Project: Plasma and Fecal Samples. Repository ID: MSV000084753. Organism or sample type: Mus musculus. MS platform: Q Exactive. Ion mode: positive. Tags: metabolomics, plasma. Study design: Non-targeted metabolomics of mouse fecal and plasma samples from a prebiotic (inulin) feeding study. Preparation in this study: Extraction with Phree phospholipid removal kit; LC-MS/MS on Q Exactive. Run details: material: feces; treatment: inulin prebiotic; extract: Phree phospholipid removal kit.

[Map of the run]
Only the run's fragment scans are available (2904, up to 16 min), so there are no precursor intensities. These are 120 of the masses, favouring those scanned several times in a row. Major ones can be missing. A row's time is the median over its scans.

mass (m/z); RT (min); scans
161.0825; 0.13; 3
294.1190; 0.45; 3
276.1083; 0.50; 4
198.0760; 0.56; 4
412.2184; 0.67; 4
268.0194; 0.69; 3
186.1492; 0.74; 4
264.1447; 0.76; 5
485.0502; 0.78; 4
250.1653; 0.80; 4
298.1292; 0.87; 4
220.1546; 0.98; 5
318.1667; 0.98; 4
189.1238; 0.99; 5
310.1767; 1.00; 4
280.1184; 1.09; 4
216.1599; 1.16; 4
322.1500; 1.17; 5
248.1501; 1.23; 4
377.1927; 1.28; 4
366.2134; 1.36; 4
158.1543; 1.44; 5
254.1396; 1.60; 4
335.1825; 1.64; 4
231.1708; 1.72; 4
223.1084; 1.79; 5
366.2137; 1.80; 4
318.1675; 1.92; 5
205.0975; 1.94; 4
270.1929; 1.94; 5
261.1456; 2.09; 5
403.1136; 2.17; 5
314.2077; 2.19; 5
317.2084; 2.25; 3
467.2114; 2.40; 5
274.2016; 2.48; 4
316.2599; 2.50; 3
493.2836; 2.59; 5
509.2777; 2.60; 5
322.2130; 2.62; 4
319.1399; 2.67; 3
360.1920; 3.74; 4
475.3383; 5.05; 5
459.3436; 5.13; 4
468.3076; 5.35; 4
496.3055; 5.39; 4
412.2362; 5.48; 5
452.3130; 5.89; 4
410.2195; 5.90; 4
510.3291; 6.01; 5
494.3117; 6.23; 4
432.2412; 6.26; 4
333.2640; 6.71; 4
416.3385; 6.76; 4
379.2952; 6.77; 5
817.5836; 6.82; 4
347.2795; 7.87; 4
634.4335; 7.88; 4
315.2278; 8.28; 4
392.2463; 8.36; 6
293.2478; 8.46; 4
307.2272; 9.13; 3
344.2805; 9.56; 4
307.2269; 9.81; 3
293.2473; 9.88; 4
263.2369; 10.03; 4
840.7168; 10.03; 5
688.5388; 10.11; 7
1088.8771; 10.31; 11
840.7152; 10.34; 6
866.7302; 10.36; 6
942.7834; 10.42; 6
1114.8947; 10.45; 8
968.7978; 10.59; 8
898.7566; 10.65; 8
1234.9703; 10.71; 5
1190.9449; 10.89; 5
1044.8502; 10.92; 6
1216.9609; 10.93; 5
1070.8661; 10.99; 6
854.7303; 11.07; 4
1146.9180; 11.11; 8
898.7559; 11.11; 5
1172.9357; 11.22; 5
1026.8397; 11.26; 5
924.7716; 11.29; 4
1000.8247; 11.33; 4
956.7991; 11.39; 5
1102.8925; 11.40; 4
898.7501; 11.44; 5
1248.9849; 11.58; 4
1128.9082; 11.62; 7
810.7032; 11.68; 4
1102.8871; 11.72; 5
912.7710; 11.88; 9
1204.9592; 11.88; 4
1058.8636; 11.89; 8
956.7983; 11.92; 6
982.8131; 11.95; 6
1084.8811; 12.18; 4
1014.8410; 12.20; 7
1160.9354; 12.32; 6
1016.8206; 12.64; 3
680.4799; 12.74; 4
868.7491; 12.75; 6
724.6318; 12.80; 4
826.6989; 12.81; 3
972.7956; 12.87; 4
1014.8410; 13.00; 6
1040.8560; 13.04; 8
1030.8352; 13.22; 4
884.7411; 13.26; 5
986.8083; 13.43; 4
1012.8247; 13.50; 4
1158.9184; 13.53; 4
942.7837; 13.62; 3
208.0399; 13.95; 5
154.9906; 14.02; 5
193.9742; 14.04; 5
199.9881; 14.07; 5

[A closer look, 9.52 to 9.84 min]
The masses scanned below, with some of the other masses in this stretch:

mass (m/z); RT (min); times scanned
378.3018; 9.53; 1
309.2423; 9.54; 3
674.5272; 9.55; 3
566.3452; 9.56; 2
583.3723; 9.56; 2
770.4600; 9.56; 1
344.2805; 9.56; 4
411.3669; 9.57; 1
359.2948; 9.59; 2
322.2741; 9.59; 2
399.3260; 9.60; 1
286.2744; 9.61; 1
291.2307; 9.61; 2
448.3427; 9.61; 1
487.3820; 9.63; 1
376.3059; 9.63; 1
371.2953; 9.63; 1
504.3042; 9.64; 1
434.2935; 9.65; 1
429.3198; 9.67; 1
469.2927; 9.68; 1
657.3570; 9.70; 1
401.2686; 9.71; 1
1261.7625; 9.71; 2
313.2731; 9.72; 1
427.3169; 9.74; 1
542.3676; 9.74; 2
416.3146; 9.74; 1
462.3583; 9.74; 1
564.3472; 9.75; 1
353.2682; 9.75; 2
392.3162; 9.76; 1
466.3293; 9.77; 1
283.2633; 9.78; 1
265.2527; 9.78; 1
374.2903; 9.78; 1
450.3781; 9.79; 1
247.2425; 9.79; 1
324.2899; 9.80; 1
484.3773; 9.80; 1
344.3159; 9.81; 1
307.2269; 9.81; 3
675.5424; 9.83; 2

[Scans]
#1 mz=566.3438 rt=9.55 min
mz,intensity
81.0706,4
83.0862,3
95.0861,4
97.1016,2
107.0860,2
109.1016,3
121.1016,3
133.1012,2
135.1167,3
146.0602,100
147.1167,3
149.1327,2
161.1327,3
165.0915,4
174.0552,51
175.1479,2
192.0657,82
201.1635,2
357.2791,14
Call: Ion C34H48NO6+, likely [M+H]+ of C34H47NO6; structure open. Estimated probability 0.90.
Annotated peaks: 146.0602 C9H8NO+; 174.0552 C10H8NO2+; 192.0657 C10H10NO3+; 357.2791 C24H37O2+
Ranked candidates for C34H47NO6 [M+H]+: CC(CCC(=O)O)C1CCC2C3C(O)CC4CC(OC(=O)CC5C(=O)Nc6ccccc65)CCC4(C)C3CCC12C (in silico), p=0.17; CC(CCC(=O)O)C1CCC2C3CC(O)C4CC(OC(=O)CC5C(=O)Nc6ccccc65)CCC4(C)C3CCC12C (in silico), p=0.05; none of these, p=0.78

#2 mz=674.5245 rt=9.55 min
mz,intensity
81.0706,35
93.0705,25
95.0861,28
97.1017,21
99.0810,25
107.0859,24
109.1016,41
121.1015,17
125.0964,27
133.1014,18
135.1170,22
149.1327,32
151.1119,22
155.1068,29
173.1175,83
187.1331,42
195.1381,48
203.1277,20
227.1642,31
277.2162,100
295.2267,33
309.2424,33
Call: Small ions: 149.1327 C11H17+, 135.1170 C10H15+, 133.1014 C10H13+, 125.0964 C8H13O+, 121.1015 C9H13+, 109.1016 C8H13+, 107.0859 C8H11+, 99.0810 C6H11O+, 97.1017 C7H13+, 95.0861 C7H11+, 93.0705 C7H9+, 81.0706 C6H9+.

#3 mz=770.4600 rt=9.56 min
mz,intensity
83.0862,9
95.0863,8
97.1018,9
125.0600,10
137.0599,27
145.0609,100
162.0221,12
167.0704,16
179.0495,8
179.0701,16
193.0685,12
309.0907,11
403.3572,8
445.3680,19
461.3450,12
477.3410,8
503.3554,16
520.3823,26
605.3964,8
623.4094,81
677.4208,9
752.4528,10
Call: Small ions: 145.0609 C5H9N2O3+, 125.0600 C7H9O2+, 97.1018 C7H13+, 95.0863 C7H11+, 83.0862 C6H11+.

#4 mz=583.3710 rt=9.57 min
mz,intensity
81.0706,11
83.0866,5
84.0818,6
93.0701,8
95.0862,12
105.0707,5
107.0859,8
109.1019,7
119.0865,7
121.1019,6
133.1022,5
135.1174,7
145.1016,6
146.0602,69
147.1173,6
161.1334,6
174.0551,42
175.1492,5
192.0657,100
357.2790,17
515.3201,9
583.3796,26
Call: Appears at about the same time as scan 1, and together they fit one molecule, C34H47NO6, as [M+H]+ there and [M+NH4]+ here. So this ion is probably C34H51N2O6+.
Annotated peaks: 81.0706 C6H9+; 83.0866 C6H11+; 84.0818 C5H10N+; 93.0701 C7H9+; 95.0862 C7H11+; 105.0707 C8H9+; 107.0859 C8H11+; 109.1019 C8H13+; 119.0865 C9H11+; 121.1019 C9H13+; 133.1022 C10H13+; 135.1174 C10H15+; 145.1016 C11H13+; 146.0602 C9H8NO+; 147.1173 C11H15+; 161.1334 C12H17+; 174.0551 C10H8NO2+; 175.1492 C13H19+; 192.0657 C10H10NO3+; 357.2790 C24H37O2+; 583.3796 C34H51N2O6+ (precursor)
Ranked candidates for C34H47NO6 [M+NH4]+: CC(CCC(=O)O)C1CCC2C3C(O)CC4CC(OC(=O)CC5C(=O)Nc6ccccc65)CCC4(C)C3CCC12C (in silico), p=0.13; CC(CCC(=O)O)C1CCC2C3CC(O)C4CC(OC(=O)CC5C(=O)Nc6ccccc65)CCC4(C)C3CCC12C (in silico), p=0.07; none of these, p=0.80

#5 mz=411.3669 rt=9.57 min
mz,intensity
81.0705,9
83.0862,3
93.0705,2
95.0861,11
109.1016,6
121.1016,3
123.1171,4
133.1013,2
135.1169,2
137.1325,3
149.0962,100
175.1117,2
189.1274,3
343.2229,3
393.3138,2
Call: Small ions: 109.1016 C8H13+, 95.0861 C7H11+, 81.0705 C6H9+.

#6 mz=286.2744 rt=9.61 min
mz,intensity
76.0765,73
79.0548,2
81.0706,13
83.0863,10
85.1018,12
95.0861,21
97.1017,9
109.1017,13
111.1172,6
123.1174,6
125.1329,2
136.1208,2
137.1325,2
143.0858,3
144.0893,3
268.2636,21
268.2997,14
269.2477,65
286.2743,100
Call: Likely Pentadecanoyl Ethanolamide, CCCCCCCCCCCCCCC(=O)NCCO or a close isomer (C17H35NO2, [M+H]+). Estimated probability 0.77.
Annotated peaks: 76.0765 C3H10NO+; 81.0706 C6H9+; 83.0863 C6H11+; 85.1018 C6H13+; 95.0861 C7H11+; 97.1017 C7H13+ (loss of C10H23NO2); 109.1017 C8H13+; 111.1172 C8H15+ (loss of C9H21NO2); 123.1174 C9H15+; 268.2636 C17H34NO+ (loss of H2O); 269.2477 C17H33O2+ (loss of NH3); 286.2743 C17H36NO2+ (precursor)
Ranked candidates for C17H35NO2 [M+H]+: Pentadecanoyl Ethanolamide, CCCCCCCCCCCCCCC(=O)NCCO, p=0.10; none of these, p=0.90

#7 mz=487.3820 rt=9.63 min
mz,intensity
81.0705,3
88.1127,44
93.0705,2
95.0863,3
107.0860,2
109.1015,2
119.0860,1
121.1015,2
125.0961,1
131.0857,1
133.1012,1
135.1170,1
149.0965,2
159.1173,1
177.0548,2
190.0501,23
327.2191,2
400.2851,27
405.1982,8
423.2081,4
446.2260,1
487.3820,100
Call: Small ions: 107.0860 C8H11+, 95.0863 C7H11+, 88.1127 C5H14N+, 81.0705 C6H9+.

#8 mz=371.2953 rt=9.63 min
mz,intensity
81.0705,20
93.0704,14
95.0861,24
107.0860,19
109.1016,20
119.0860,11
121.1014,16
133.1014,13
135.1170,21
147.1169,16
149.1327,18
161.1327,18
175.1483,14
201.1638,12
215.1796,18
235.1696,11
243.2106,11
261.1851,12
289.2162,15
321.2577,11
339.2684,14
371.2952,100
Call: Likely Methyl Deoxycholate, COC(=O)CCC(C)C1CCC2C3CCC4CC(O)CCC4(C)C3CC(O)C12C or a close isomer (C25H42O4, [M+H-2H2O]+). Estimated probability 0.84.
Annotated peaks: 81.0705 C6H9+; 93.0704 C7H9+; 95.0861 C7H11+; 107.0860 C8H11+; 109.1016 C8H13+; 119.0860 C9H11+; 121.1014 C9H13+; 133.1014 C10H13+; 135.1170 C10H15+; 147.1169 C11H15+; 149.1327 C11H17+; 161.1327 C12H17+; 175.1483 C13H19+ (loss of C12H20O2); 201.1638 C15H21+ (loss of C10H18O2); 215.1796 C16H23+ (loss of C9H16O2); 235.1696 C15H23O2+ (loss of C10H16); 243.2106 C18H27+ (loss of C7H12O2); 261.1851 C17H25O2+ (loss of C8H14); 289.2162 C19H29O2+ (loss of C6H10); 321.2577 C24H33+; 339.2684 C24H35O+ (loss of CH4O); 371.2952 C25H39O2+ (precursor)
Ranked candidates: Methyl Deoxycholate, COC(=O)CCC(C)C1CCC2C3CCC4CC(O)CCC4(C)C3CC(O)C12C as [M+H-2H2O]+, p=0.36; COC(=O)CCC(C)C1CCC2C3C(O)CC4CC(O)CCC4(C)C3CCC12C as [M+H-2H2O]+, p=0.06; COC(=O)CCC(C)C1CCC2C3CCC4C=CCCC4(C)C3CC(O)C12C as [M+H-H2O]+, p=0.05; COC(=O)CCC(C)C1CCC2C3CCC4CC(O)CCC4(C)C3C(O)CC12C as [M+H-2H2O]+, p=0.05; CC(CCC(=O)O)C1(C)CCC2C3C(O)CC4CC(O)CCC4(C)C3CCC21C as [M+H-2H2O]+, p=0.03; none of these, p=0.45

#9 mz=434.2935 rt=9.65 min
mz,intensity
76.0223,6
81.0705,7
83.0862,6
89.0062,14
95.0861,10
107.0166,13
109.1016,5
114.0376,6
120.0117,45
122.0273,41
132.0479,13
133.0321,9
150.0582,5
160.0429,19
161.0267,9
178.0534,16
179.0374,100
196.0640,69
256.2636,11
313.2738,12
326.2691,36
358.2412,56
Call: [M+H]+ of C22H43NO5S; a weak lead is CCCCCCCCCCCCCCCC(=O)NC(CSCC(O)CO)C(=O)O or something close to it. Estimated probability 0.50.
Annotated peaks: 76.0223 C2H6NS+; 81.0705 C6H9+; 83.0862 C6H11+; 89.0062 C3H5OS+; 95.0861 C7H11+; 107.0166 C3H7O2S+; 109.1016 C8H13+; 114.0376 C5H8NS+; 120.0117 C3H6NO2S+; 122.0273 C3H8NO2S+; 132.0479 C5H10NOS+; 133.0321 C5H9O2S+; 150.0582 C5H12NO2S+; 160.0429 C6H10NO2S+; 161.0267 C6H9O3S+; 178.0534 C6H12NO3S+; 179.0374 C6H11O4S+; 196.0640 C6H14NO4S+; 256.2636 C16H34NO+ (loss of C6H10O4S); 313.2738 C19H37O3+ (loss of C3H7NO2S); 326.2691 C19H36NO3+ (loss of C3H8O2S); 358.2412 C19H36NO3S+ (loss of C3H8O2)

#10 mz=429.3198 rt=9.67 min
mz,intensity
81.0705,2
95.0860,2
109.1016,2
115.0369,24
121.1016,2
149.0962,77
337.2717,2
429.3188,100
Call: Ion C22H46NaO6+, likely [M+Na]+ of C22H46O6; structure open. Estimated probability 0.73.
Annotated peaks: 115.0369 C3H8NaO3+; 149.0962 C10H13O+; 429.3188 C22H46NaO6+ (precursor)

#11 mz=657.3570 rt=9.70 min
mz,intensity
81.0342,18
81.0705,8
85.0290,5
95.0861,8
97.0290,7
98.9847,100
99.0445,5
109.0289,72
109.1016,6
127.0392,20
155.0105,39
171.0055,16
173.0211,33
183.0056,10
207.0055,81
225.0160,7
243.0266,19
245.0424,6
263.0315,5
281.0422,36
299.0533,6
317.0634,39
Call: Small ions: 109.1016 C8H13+, 109.0289 C6H5O2+, 97.0290 C5H5O2+, 95.0861 C7H11+, 85.0290 C4H5O2+, 81.0705 C6H9+, 81.0342 C5H5O+.

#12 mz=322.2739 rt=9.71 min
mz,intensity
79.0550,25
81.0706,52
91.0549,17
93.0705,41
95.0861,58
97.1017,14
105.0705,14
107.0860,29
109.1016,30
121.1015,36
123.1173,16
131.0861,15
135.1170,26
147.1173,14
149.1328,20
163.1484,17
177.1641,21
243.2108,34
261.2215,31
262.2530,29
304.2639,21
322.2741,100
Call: Tentatively the lipid NAE 18:3 (C20H35NO2, [M+H]+). Estimated probability 0.58.
Annotated peaks: 79.0550 C6H7+; 81.0706 C6H9+; 91.0549 C7H7+; 93.0705 C7H9+; 95.0861 C7H11+; 97.1017 C7H13+; 105.0705 C8H9+; 107.0860 C8H11+; 109.1016 C8H13+; 121.1015 C9H13+; 123.1173 C9H15+ (loss of C11H21NO2); 131.0861 C10H11+; 135.1170 C10H15+ (loss of C10H21NO2); 147.1173 C11H15+ (loss of C9H21NO2); 149.1328 C11H17+ (loss of C9H19NO2); 163.1484 C12H19+ (loss of C8H17NO2); 177.1641 C13H21+ (loss of C7H15NO2); 243.2108 C18H27+; 261.2215 C18H29O+ (loss of C2H7NO); 262.2530 C18H32N+ (loss of C2H4O2); 304.2639 C20H34NO+ (loss of H2O); 322.2741 C20H36NO2+ (precursor)

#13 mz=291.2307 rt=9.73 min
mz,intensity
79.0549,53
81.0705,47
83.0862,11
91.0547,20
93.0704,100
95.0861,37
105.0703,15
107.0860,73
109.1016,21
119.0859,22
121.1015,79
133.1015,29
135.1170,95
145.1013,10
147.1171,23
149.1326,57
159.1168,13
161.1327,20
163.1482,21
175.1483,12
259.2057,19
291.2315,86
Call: Composition C19H31O2+; not identified further. Estimated probability 1.00.
Annotated peaks: 79.0549 C6H7+; 81.0705 C6H9+; 83.0862 C6H11+; 91.0547 C7H7+; 93.0704 C7H9+ (loss of C12H22O2); 95.0861 C7H11+ (loss of C12H20O2); 105.0703 C8H9+ (loss of C11H22O2); 107.0860 C8H11+ (loss of C11H20O2); 109.1016 C8H13+ (loss of C11H18O2); 119.0859 C9H11+ (loss of C10H20O2); 121.1015 C9H13+ (loss of C10H18O2); 133.1015 C10H13+ (loss of C9H18O2); 135.1170 C10H15+ (loss of C9H16O2); 145.1013 C11H13+ (loss of C8H18O2); 147.1171 C11H15+ (loss of C8H16O2); 149.1326 C11H17+ (loss of C8H14O2); 159.1168 C12H15+ (loss of C7H16O2); 161.1327 C12H17+ (loss of C7H14O2); 163.1482 C12H19+ (loss of C7H12O2); 175.1483 C13H19+ (loss of C6H12O2); 259.2057 C18H27O+ (loss of CH4O); 291.2315 C19H31O2+ (precursor)

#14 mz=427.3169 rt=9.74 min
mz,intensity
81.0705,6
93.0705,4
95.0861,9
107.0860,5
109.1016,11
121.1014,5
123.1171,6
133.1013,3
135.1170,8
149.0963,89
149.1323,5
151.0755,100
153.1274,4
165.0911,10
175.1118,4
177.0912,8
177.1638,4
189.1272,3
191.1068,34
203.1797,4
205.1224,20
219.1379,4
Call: Ion formula probably C23H43N2O5+. This ion alone may not settle the call. Estimated probability 0.55.
Annotated peaks: 81.0705 C6H9+; 95.0861 C7H11+; 107.0860 C8H11+; 109.1016 C8H13+; 121.1014 C9H13+; 123.1171 C9H15+; 135.1170 C10H15+; 149.0963 C10H13O+; 149.1323 C11H17+; 151.0755 C9H11O2+; 165.0911 C10H13O2+; 175.1118 C12H15O+; 177.0912 C11H13O2+; 191.1068 C12H15O2+; 205.1224 C13H17O2+

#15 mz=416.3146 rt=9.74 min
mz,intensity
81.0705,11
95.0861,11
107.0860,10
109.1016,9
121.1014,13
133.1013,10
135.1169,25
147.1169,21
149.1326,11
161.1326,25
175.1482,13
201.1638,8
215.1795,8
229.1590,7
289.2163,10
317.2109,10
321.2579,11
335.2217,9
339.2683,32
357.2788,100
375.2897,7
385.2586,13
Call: Composition C26H42NO3+; not identified further. Estimated probability 0.92. Likely class: Steroids and steroid derivatives. A better scan would help confirm this.
Annotated peaks: 81.0705 C6H9+; 95.0861 C7H11+; 107.0860 C8H11+; 109.1016 C8H13+; 121.1014 C9H13+; 133.1013 C10H13+; 135.1169 C10H15+; 147.1169 C11H15+; 149.1326 C11H17+; 161.1326 C12H17+; 175.1482 C13H19+; 201.1638 C15H21+; 215.1795 C16H23+; 229.1590 C16H21O+ (loss of C10H21NO2); 289.2163 C19H29O2+ (loss of C7H13NO); 317.2109 C20H29O3+ (loss of C6H13N); 321.2579 C24H33+; 339.2683 C24H35O+ (loss of C2H7NO2); 357.2788 C24H37O2+ (loss of C2H5NO); 375.2897 C24H39O3+ (loss of C2H3N)

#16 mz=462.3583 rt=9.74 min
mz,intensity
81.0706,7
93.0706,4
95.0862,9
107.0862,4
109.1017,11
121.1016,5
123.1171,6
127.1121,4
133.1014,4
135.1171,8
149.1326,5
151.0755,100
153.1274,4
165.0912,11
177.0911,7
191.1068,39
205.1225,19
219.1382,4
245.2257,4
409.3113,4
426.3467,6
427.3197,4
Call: Ion C28H48NO4+, likely [M+NH4]+ of C28H44O4; structure open. Estimated probability 0.97. Likely class: Prenol lipids.
Annotated peaks: 81.0706 C6H9+; 95.0862 C7H11+; 109.1017 C8H13+; 121.1016 C9H13+; 123.1171 C9H15+; 135.1171 C10H15+; 149.1326 C11H17+; 151.0755 C9H11O2+; 153.1274 C10H17O+; 165.0912 C10H13O2+; 177.0911 C11H13O2+; 191.1068 C12H15O2+; 205.1225 C13H17O2+; 219.1382 C14H19O2+; 245.2257 C18H29+

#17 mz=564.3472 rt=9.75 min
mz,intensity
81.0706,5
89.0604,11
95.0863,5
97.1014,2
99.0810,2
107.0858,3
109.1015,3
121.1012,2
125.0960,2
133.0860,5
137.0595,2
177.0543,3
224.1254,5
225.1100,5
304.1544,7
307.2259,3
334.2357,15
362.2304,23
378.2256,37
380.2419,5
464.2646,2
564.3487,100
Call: Small ions: 121.1012 C9H13+, 109.1015 C8H13+, 107.0858 C8H11+, 99.0810 C6H11O+, 97.1014 C7H13+, 95.0863 C7H11+, 89.0604 C4H9O2+, 81.0706 C6H9+.

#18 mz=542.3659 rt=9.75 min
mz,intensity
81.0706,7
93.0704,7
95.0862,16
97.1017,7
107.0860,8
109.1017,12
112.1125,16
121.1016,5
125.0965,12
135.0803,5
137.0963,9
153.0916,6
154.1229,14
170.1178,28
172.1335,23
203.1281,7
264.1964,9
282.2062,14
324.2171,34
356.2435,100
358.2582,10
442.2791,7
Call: Small ions: 125.0965 C8H13O+, 121.1016 C9H13+, 112.1125 C7H14N+, 109.1017 C8H13+, 107.0860 C8H11+, 97.1017 C7H13+, 95.0862 C7H11+, 93.0704 C7H9+, 81.0706 C6H9+.

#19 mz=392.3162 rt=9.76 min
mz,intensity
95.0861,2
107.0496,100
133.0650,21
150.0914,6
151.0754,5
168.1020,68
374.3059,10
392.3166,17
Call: Ion C24H42NO3+, likely [M+H]+ of C24H41NO3; structure open. Estimated probability 0.99. Likely class: Benzene and substituted derivatives.
Annotated peaks: 107.0496 C7H7O+; 133.0650 C9H9O+; 150.0914 C9H12NO+; 151.0754 C9H11O2+; 168.1020 C9H14NO2+; 374.3059 C24H40NO2+ (loss of H2O); 392.3166 C24H42NO3+ (precursor)
Ranked candidates for C24H41NO3 [M+H]+: CCCCCCCCCCCCCCC(=O)NC(CO)Cc1ccc(O)cc1 (in silico), p=0.16; none of these, p=0.84

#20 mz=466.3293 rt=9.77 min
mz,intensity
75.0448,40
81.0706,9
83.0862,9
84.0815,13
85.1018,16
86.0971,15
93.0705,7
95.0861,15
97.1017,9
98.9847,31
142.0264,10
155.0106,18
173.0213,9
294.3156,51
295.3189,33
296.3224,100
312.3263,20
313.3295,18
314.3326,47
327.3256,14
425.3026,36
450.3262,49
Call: Ion formula probably C23H49NO6P+. Estimated probability 0.59.
Annotated peaks: 75.0448 C3H7O2+; 81.0706 C6H9+; 83.0862 C6H11+; 84.0815 C5H10N+; 85.1018 C6H13+; 86.0971 C5H12N+; 93.0705 C7H9+; 95.0861 C7H11+; 97.1017 C7H13+; 98.9847 H4O4P+; 142.0264 C2H9NO4P+; 155.0106 C3H8O5P+; 173.0213 C3H10O6P+; 294.3156 C20H40N+ (loss of C3H9O6P); 312.3263 C20H42NO+ (loss of C3H7O5P); 327.3256 C21H43O2+ (loss of C2H6NO4P); 425.3026 C21H46O6P+ (loss of C2H3N)

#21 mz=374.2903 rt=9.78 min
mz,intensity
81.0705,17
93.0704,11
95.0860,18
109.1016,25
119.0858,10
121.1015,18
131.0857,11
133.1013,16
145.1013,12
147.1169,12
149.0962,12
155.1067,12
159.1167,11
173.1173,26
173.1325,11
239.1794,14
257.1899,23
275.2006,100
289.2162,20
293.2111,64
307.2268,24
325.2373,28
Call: Ion C20H40NO5+, likely [M+NH4]+ of C20H36O5; structure open. Estimated probability 0.93.
Annotated peaks: 81.0705 C6H9+; 93.0704 C7H9+; 95.0860 C7H11+; 109.1016 C8H13+; 119.0858 C9H11+; 121.1015 C9H13+; 131.0857 C10H11+; 133.1013 C10H13+; 145.1013 C11H13+; 147.1169 C11H15+; 149.0962 C10H13O+; 155.1067 C9H15O2+; 159.1167 C12H15+; 173.1173 C9H17O3+; 173.1325 C13H17+; 257.1899 C18H25O+; 275.2006 C18H27O2+; 289.2162 C19H29O2+; 293.2111 C18H29O3+; 307.2268 C19H31O3+; 325.2373 C19H33O4+

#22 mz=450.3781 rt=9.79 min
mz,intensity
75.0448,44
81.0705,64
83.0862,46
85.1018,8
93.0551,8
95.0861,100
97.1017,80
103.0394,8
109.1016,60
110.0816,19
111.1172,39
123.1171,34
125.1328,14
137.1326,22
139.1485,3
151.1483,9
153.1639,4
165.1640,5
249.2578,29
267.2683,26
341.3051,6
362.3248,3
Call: Ion C24H52NO6+, likely [M+NH4]+ of C24H48O6; structure open. Estimated probability 0.94.
Annotated peaks: 75.0448 C3H7O2+; 81.0705 C6H9+; 83.0862 C6H11+; 85.1018 C6H13+; 93.0551 C3H9O3+; 95.0861 C7H11+; 97.1017 C7H13+; 103.0394 C4H7O3+; 109.1016 C8H13+; 111.1172 C8H15+; 123.1171 C9H15+; 125.1328 C9H17+; 137.1326 C10H17+; 151.1483 C11H19+; 165.1640 C12H21+; 341.3051 C21H41O3+

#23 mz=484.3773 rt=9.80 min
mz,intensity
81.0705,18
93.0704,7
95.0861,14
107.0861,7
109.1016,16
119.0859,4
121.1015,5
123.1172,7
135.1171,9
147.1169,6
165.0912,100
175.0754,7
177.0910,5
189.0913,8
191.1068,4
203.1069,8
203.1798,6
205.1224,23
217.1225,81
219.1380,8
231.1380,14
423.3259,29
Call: Ion formula probably C31H50NO3+. Estimated probability 0.67.
Annotated peaks: 81.0705 C6H9+; 93.0704 C7H9+; 95.0861 C7H11+; 107.0861 C8H11+; 109.1016 C8H13+; 119.0859 C9H11+; 121.1015 C9H13+; 123.1172 C9H15+; 135.1171 C10H15+; 147.1169 C11H15+; 165.0912 C10H13O2+; 175.0754 C11H11O2+; 177.0910 C11H13O2+; 189.0913 C12H13O2+; 191.1068 C12H15O2+; 203.1069 C13H15O2+; 203.1798 C15H23+; 205.1224 C13H17O2+; 217.1225 C14H17O2+; 219.1380 C14H19O2+; 231.1380 C15H19O2+; 423.3259 C29H43O2+ (loss of C2H7NO)

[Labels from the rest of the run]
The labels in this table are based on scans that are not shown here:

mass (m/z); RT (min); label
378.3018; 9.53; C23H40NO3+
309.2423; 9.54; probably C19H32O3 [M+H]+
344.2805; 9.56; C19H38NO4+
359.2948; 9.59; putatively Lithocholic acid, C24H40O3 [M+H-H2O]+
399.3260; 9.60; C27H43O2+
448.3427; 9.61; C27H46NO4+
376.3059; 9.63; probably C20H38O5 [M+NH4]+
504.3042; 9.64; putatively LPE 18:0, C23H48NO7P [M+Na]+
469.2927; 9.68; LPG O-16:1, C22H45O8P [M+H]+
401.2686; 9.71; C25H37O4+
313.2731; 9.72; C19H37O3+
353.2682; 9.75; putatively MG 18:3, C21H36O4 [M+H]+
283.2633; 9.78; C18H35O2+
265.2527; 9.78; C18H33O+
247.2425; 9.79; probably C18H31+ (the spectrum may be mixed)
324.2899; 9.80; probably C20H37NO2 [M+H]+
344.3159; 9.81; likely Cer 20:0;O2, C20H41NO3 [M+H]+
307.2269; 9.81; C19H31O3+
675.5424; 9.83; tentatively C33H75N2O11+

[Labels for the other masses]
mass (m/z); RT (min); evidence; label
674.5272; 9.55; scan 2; unlabelled
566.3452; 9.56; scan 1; probably C34H47NO6 [M+H]+
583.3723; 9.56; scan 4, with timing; probably [M+NH4]+ of the molecule that gives 566.3452 (C34H47NO6)
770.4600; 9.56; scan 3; unlabelled
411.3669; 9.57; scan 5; unlabelled
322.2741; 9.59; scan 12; tentatively NAE 18:3, C20H35NO2 [M+H]+
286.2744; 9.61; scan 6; likely Pentadecanoyl Ethanolamide or an isomer, C17H35NO2 [M+H]+
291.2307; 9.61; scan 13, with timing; probably [M+H-H2O]+ of the molecule that gives 309.2423 (C19H32O3)
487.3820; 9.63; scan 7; unlabelled
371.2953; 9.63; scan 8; likely Methyl Deoxycholate or an isomer, C25H42O4 [M+H-2H2O]+
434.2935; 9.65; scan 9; tentatively CCCCCCCCCCCCCCCC(=O)NC(CSCC(O)CO)C(=O)O or an isomer, C22H43NO5S [M+H]+
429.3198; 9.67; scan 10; probably C22H46O6 [M+Na]+
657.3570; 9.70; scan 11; unlabelled
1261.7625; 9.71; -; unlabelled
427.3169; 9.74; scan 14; tentatively C23H43N2O5+
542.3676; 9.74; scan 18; unlabelled
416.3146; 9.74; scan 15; probably C26H42NO3+
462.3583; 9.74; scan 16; probably C28H44O4 [M+NH4]+
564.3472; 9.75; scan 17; unlabelled
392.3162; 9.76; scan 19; probably C24H41NO3 [M+H]+
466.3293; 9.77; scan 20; tentatively C23H49NO6P+
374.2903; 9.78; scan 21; probably C20H36O5 [M+NH4]+
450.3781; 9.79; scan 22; probably C24H48O6 [M+NH4]+
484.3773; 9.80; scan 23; tentatively C31H50NO3+

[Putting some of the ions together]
- At 9.54 min, 2 masses probably come from one molecule, C19H32O3: 309.2423 [M+H]+ and 291.2307 [M+H-H2O]+.
- At 9.56 min, 2 masses probably come from one molecule, C34H47NO6: 566.3452 [M+H]+ and 583.3723 [M+NH4]+.